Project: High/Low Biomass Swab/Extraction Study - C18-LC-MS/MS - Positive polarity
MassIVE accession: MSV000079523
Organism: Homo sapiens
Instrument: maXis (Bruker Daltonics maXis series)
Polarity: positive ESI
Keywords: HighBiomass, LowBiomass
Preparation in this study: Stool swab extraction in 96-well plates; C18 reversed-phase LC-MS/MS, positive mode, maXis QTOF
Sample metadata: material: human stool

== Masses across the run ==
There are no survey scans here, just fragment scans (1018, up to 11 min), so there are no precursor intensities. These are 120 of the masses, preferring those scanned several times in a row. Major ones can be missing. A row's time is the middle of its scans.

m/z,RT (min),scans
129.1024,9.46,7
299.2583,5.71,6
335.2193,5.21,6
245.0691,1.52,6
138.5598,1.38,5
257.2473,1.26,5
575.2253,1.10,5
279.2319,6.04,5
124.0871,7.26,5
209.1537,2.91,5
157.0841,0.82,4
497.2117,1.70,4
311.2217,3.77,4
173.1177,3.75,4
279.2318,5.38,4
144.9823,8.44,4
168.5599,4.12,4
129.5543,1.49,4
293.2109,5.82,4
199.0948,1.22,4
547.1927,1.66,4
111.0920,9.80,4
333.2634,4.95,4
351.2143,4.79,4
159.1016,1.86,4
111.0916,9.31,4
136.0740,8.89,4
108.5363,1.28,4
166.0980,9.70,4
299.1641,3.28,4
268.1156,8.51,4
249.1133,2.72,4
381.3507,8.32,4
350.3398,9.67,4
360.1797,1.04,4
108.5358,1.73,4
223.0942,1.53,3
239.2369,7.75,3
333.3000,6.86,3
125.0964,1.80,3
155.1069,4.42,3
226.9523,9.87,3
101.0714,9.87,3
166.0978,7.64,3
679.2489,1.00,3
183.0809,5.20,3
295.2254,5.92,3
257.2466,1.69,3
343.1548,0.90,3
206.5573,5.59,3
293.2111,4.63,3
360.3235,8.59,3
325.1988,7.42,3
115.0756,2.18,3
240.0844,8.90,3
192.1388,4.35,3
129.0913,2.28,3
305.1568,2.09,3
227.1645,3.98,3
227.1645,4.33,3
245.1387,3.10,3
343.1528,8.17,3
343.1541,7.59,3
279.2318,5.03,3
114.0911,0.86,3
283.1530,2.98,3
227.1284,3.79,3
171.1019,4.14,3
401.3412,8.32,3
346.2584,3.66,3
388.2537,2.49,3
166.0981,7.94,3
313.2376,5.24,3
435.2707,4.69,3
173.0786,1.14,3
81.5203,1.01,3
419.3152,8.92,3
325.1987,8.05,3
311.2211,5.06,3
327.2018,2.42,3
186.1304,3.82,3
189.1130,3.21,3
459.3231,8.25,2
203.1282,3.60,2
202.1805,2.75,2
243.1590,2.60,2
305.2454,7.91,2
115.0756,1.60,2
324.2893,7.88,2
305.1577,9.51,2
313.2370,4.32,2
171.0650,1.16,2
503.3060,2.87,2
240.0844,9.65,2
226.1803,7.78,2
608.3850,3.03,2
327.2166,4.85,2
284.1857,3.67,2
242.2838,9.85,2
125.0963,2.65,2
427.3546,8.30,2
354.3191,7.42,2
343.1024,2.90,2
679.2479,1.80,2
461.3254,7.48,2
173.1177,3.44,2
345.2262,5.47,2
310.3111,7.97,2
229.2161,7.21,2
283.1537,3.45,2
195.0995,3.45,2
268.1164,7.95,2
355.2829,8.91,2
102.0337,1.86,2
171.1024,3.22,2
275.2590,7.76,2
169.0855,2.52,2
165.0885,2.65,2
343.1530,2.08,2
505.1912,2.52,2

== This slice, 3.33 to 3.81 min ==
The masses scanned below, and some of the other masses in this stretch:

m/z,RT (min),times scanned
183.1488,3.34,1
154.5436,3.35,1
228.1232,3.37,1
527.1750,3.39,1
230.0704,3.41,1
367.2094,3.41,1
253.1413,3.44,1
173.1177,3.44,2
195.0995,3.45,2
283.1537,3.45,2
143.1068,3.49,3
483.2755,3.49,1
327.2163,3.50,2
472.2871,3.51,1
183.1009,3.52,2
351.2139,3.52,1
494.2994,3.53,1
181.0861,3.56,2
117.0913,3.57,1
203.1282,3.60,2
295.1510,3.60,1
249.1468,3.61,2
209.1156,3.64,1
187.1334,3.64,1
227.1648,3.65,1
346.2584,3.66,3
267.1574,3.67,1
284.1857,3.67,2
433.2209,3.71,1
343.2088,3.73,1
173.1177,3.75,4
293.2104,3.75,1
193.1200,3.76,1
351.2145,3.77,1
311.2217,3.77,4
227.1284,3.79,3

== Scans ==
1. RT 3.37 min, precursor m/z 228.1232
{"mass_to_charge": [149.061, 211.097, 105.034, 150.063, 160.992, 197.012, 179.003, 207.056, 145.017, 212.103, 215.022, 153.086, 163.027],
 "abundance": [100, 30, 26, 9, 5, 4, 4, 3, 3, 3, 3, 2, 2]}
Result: Likely 2-(2-Hydroxyethoxy)ethyl benzoate, O=C(OCCOCCO)c1ccccc1 (C11H14O4, [M+NH4]+). (p = 0.80).
Possible structures for C11H14O4 [M+NH4]+ (probability):
- 2-(2-Hydroxyethoxy)ethyl benzoate, O=C(OCCOCCO)c1ccccc1 0.80
- none of these 0.20
Annotated peaks:
- 105.034 = C7H5O+ benzoyl
- 149.061 = C9H9O2+ (*CCOC(=O)c1ccccc1)
- 211.097 = C11H15O4+ (NH3 lost)

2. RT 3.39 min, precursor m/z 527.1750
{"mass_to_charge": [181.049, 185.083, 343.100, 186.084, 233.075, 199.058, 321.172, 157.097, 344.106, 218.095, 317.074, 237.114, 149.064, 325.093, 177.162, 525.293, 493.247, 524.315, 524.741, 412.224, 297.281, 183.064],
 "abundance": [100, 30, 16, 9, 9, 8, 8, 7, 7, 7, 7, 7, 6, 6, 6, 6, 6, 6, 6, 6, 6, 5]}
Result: Ion C24H31O13+, likely [M+H]+ of C24H30O13; structure open. (p = 0.74).
Possible structures for C24H30O13 [M+H]+ (probability):
- COc1cc(C(=O)OCC2OC(Oc3cc(OC)c(OC)c(OC)c3)C(O)C(O)C2O)cc(OC)c1O 0.19
- COc1cc(OC)c(OC2OC(COC(=O)c3cc(OC)c(O)c(OC)c3)C(O)C(O)C2O)c(OC)c1 (in silico) 0.03
- none of these 0.78
Annotated peaks:
- 181.049 = C9H9O4+
- 183.064 = C9H11O4+
- 185.083 = C9H13O4+
- 199.058 = C9H11O5+
- 237.114 = C13H17O4+
- 317.074 = C9H17O12+
- 321.172 = C18H25O5+
- 325.093 = C15H17O8+
- 343.100 = C15H19O9+

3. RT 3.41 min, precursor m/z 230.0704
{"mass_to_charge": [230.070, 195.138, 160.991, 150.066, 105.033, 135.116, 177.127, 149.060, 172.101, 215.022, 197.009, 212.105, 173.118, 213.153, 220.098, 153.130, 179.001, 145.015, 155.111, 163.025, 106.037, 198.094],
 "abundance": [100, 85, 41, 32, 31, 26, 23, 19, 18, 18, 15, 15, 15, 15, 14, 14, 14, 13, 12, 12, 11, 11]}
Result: Not annotated.

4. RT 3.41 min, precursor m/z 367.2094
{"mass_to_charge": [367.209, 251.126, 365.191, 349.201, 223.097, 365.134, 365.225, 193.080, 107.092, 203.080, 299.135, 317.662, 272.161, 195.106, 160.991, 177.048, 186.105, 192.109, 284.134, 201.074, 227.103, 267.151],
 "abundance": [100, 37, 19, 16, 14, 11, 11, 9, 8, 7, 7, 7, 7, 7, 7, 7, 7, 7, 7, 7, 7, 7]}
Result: Losses from the precursor: H2O to 349.201.

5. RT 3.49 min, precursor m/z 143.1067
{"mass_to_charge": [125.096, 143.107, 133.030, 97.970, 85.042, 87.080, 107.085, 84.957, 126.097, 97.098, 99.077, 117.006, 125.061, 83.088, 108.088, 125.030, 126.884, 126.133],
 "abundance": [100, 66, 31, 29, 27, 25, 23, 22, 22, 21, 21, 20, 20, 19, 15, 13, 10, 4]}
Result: Ion C8H15O2+, likely [M+H]+ of C8H14O2; structure open.

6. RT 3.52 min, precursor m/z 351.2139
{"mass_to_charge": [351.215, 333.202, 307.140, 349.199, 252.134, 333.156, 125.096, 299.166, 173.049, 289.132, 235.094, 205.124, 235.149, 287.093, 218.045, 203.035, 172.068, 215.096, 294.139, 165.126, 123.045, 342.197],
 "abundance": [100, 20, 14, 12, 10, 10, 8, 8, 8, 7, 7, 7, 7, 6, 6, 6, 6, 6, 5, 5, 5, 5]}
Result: Best ion formula, uncertain: C18H32NaO5+. Another ion of the same compound would help confirm this.

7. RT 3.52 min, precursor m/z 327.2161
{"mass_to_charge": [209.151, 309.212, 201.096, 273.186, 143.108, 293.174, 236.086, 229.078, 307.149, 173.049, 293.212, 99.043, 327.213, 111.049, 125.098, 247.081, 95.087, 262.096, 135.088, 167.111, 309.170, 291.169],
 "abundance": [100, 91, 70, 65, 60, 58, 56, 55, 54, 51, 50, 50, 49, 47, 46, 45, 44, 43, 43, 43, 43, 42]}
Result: Best ion formula, uncertain: C18H31O5+. A better scan would help confirm this. Some main peaks are unassigned, so the spectrum may be mixed.

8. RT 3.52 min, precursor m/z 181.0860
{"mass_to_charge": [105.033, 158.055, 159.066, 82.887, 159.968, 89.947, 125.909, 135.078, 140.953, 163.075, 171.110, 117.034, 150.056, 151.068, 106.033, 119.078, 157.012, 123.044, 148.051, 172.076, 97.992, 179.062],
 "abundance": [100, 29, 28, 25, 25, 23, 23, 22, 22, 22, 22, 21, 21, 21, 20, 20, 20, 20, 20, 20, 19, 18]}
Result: Ion formula C10H13O3+; adduct and structure open. Some main peaks are unassigned, so the spectrum may be mixed.

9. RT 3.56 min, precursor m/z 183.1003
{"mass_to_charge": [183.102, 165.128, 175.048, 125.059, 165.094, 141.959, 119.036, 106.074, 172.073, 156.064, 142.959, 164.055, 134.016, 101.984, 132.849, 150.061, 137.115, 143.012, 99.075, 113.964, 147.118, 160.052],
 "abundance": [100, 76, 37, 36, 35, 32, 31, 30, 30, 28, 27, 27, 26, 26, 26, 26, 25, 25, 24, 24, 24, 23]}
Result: Best ion formula, uncertain: C10H15O3+. A better scan would help confirm this. Some main peaks are unassigned, so the spectrum may be mixed.

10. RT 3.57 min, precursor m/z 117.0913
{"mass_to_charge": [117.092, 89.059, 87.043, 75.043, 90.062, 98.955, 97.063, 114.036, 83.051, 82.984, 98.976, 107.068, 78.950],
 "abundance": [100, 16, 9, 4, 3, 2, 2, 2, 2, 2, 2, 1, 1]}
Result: Ion C6H13O2+, likely [M+H]+ of C6H12O2; structure open. A better scan would help confirm this. (p = 0.91).
Possible structures for C6H12O2 [M+H]+ (probability):
- hexanoate, CCCCCC(=O)O 0.17
- 2-Methylvaleric Acid, CCCC(C)C(=O)O 0.11
- Butyl acetate, CCCCOC(C)=O 0.07
- Methyl (R)-2-methylbutanoate, CCC(C)C(=O)OC 0.06
- 2-ethylbutyric acid, CCC(CC)C(=O)O 0.06
- none of these 0.53
Annotated peaks:
- 75.043 = C3H7O2+ (C3H6 lost)
- 87.043 = C4H7O2+ (C2H6 lost)
- 89.059 = C4H9O2+ (C2H4 lost)
- 117.092 = precursor

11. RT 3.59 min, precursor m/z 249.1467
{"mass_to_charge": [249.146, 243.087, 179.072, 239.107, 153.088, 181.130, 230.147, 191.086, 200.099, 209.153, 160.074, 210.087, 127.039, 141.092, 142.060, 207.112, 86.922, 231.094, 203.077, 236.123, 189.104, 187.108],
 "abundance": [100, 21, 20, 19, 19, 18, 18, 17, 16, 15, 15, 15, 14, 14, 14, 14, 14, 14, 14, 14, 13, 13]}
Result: Ion formula C13H22NaO3+; adduct and structure open. Another ion of the same compound would help confirm this. Some main peaks are unassigned, so the spectrum may be mixed.

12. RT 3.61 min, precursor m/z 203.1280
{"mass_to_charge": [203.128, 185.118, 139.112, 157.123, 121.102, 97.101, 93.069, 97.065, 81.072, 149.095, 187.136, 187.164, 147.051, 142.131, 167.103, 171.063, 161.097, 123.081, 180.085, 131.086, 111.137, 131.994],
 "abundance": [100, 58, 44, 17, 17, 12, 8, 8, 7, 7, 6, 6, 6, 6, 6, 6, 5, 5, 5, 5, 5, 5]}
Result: Ion C10H19O4+, likely [M+H]+ of C10H18O4; structure open. (p = 0.92).
Possible structures for C10H18O4 [M+H]+ (probability):
- Sebacic acid, O=C(O)CCCCCCCCC(=O)O 0.47
- none of these 0.53
Annotated peaks:
- 93.069 = C7H9+
- 97.065 = C6H9O+
- 97.101 = C7H13+
- 121.102 = C9H13+
- 123.081 = C8H11O+
- 131.086 = C10H11+
- 139.112 = C9H15O+ (CH2O2 + H2O lost)
- 157.123 = C9H17O2+ (CH2O2 lost)
- 185.118 = C10H17O3+ (H2O lost)
- 203.128 = precursor

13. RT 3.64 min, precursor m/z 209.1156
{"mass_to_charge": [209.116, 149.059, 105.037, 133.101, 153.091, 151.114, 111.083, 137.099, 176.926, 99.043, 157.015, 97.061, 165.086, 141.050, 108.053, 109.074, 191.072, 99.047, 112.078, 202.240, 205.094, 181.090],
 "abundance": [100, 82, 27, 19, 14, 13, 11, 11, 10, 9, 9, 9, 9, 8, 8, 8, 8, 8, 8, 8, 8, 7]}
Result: Best ion formula, uncertain: C12H17O3+. A better scan would help confirm this.

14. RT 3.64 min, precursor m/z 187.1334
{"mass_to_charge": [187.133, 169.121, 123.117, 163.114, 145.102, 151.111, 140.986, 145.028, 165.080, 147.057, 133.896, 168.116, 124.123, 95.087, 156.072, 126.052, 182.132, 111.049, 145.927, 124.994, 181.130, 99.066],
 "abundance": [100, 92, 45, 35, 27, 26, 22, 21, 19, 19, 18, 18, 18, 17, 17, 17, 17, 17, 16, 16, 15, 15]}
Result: Best ion formula, uncertain: C10H19O3+. Some main peaks are unassigned, so the spectrum may be mixed.

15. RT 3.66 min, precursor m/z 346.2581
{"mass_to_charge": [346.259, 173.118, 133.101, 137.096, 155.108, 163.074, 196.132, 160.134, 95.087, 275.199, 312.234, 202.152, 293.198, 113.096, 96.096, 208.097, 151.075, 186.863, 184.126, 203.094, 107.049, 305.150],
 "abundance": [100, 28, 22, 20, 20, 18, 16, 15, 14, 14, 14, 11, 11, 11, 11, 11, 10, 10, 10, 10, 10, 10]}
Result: Best ion formula, uncertain: C18H36NO5+. A better scan would help confirm this.

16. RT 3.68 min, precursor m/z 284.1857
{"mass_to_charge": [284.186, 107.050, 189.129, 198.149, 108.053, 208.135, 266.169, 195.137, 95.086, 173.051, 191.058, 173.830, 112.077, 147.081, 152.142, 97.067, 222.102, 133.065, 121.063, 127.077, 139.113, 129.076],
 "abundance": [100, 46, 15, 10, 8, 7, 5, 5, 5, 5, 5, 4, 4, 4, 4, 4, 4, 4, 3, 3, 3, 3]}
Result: Best ion formula, uncertain: C15H26NO4+. (p = 0.81).
Annotated peaks:
- 95.086 = C7H11+
- 107.050 = C7H7O+
- 112.077 = C6H10NO+
- 127.077 = C7H11O2+
- 133.065 = C9H9O+
- 139.113 = C9H15O+
- 147.081 = C10H11O+
- 195.137 = C12H19O2+ (C3H7NO2 lost)
- 198.149 = C11H20NO2+ (C4H6O2 lost)
- 208.135 = C12H18NO2+ (C3H8O2 lost)
- 284.186 = precursor

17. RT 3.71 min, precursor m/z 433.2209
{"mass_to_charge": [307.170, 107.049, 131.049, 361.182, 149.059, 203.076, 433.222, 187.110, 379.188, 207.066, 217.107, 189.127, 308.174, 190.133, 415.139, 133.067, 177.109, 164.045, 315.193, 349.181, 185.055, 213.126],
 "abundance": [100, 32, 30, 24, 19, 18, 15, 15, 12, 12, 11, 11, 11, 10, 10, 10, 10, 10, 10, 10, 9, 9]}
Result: Ion C24H33O7+, likely [M+H]+ of C24H32O7; structure open. A better scan would help confirm this. (p = 0.82).
Annotated peaks:
- 107.049 = C7H7O+
- 131.049 = C9H7O+
- 149.059 = C9H9O2+
- 187.110 = C13H15O+
- 189.127 = C13H17O+
- 207.066 = C11H11O4+
- 213.126 = C15H17O+
- 217.107 = C10H17O5+
- 307.170 = C21H23O2+
- 315.193 = C20H27O3+
- 349.181 = C23H25O3+
- 361.182 = C24H25O3+
- 379.188 = C24H27O4+ (3 H2O lost)
- 433.222 = precursor

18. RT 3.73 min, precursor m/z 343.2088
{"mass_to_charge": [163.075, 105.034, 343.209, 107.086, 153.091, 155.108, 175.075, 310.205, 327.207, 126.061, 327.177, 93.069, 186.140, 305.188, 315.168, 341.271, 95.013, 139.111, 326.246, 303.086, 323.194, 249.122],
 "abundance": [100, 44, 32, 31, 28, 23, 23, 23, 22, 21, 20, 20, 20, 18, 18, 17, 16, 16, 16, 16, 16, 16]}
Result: By mass alone: 155.108 C9H15O2+, 107.086 C8H11+, 95.013 C5H3O2+.

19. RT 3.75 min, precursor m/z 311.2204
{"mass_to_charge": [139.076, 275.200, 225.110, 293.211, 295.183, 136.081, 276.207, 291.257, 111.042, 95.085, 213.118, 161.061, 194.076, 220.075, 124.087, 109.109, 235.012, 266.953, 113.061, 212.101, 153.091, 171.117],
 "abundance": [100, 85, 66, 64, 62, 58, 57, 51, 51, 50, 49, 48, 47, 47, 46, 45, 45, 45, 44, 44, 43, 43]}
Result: Best ion formula, uncertain: C18H31O4+. A better scan would help confirm this. Some main peaks are unassigned, so the spectrum may be mixed.

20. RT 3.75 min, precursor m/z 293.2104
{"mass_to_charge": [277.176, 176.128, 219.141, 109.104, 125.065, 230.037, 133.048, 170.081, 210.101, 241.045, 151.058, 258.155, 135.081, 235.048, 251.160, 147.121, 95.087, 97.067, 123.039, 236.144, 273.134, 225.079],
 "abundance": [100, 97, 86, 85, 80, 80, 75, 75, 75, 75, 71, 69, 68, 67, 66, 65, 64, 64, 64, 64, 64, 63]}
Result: Best ion formula, uncertain: C18H29O3+. A better scan would help confirm this. Some main peaks are unassigned, so the spectrum may be mixed.

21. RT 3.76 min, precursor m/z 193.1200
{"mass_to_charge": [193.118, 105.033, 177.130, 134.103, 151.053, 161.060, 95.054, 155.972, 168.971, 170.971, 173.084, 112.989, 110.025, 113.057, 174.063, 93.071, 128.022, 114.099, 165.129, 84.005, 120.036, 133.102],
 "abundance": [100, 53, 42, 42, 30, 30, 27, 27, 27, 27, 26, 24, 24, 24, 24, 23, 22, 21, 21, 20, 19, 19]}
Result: Not annotated.

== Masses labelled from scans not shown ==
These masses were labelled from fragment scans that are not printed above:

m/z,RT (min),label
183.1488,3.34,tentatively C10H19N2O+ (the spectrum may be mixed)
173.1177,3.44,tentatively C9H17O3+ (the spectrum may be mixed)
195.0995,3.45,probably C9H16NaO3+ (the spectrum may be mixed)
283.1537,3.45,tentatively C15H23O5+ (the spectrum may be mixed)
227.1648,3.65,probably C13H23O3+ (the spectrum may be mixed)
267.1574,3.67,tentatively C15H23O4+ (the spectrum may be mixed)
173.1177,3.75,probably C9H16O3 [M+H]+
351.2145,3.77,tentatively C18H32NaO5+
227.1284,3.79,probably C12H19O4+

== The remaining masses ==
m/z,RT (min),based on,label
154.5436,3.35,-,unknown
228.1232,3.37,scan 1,"likely 2-(2-Hydroxyethoxy)ethyl benzoate, C11H14O4 [M+NH4]+, usually a lab contaminant"
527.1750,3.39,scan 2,probably C24H30O13 [M+H]+
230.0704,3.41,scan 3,unknown
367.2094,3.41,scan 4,unknown
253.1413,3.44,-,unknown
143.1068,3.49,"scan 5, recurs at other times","probably C8H14O2 [M+H]+ (perhaps background, or a peak's tail)"
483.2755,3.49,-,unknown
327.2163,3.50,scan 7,tentatively C18H31O5+ (the spectrum may be mixed)
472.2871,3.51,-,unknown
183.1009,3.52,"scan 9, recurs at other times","tentatively C10H15O3+ (the spectrum may be mixed) (perhaps background, or a peak's tail)"
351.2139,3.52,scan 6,tentatively C18H32NaO5+
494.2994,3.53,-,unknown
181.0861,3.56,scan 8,probably C10H13O3+ (the spectrum may be mixed)
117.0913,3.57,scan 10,probably C6H12O2 [M+H]+
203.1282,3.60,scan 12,probably C10H18O4 [M+H]+
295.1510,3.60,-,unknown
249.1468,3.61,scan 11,probably C13H22NaO3+ (the spectrum may be mixed)
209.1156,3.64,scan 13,tentatively C12H17O3+
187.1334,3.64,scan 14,tentatively C10H19O3+ (the spectrum may be mixed)
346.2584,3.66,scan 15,tentatively C18H36NO5+
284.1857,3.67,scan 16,tentatively C15H26NO4+
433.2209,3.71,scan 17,probably C24H32O7 [M+H]+
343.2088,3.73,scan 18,unknown
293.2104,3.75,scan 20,tentatively C18H29O3+ (the spectrum may be mixed)
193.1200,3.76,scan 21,unknown
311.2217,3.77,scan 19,tentatively C18H31O4+ (the spectrum may be mixed)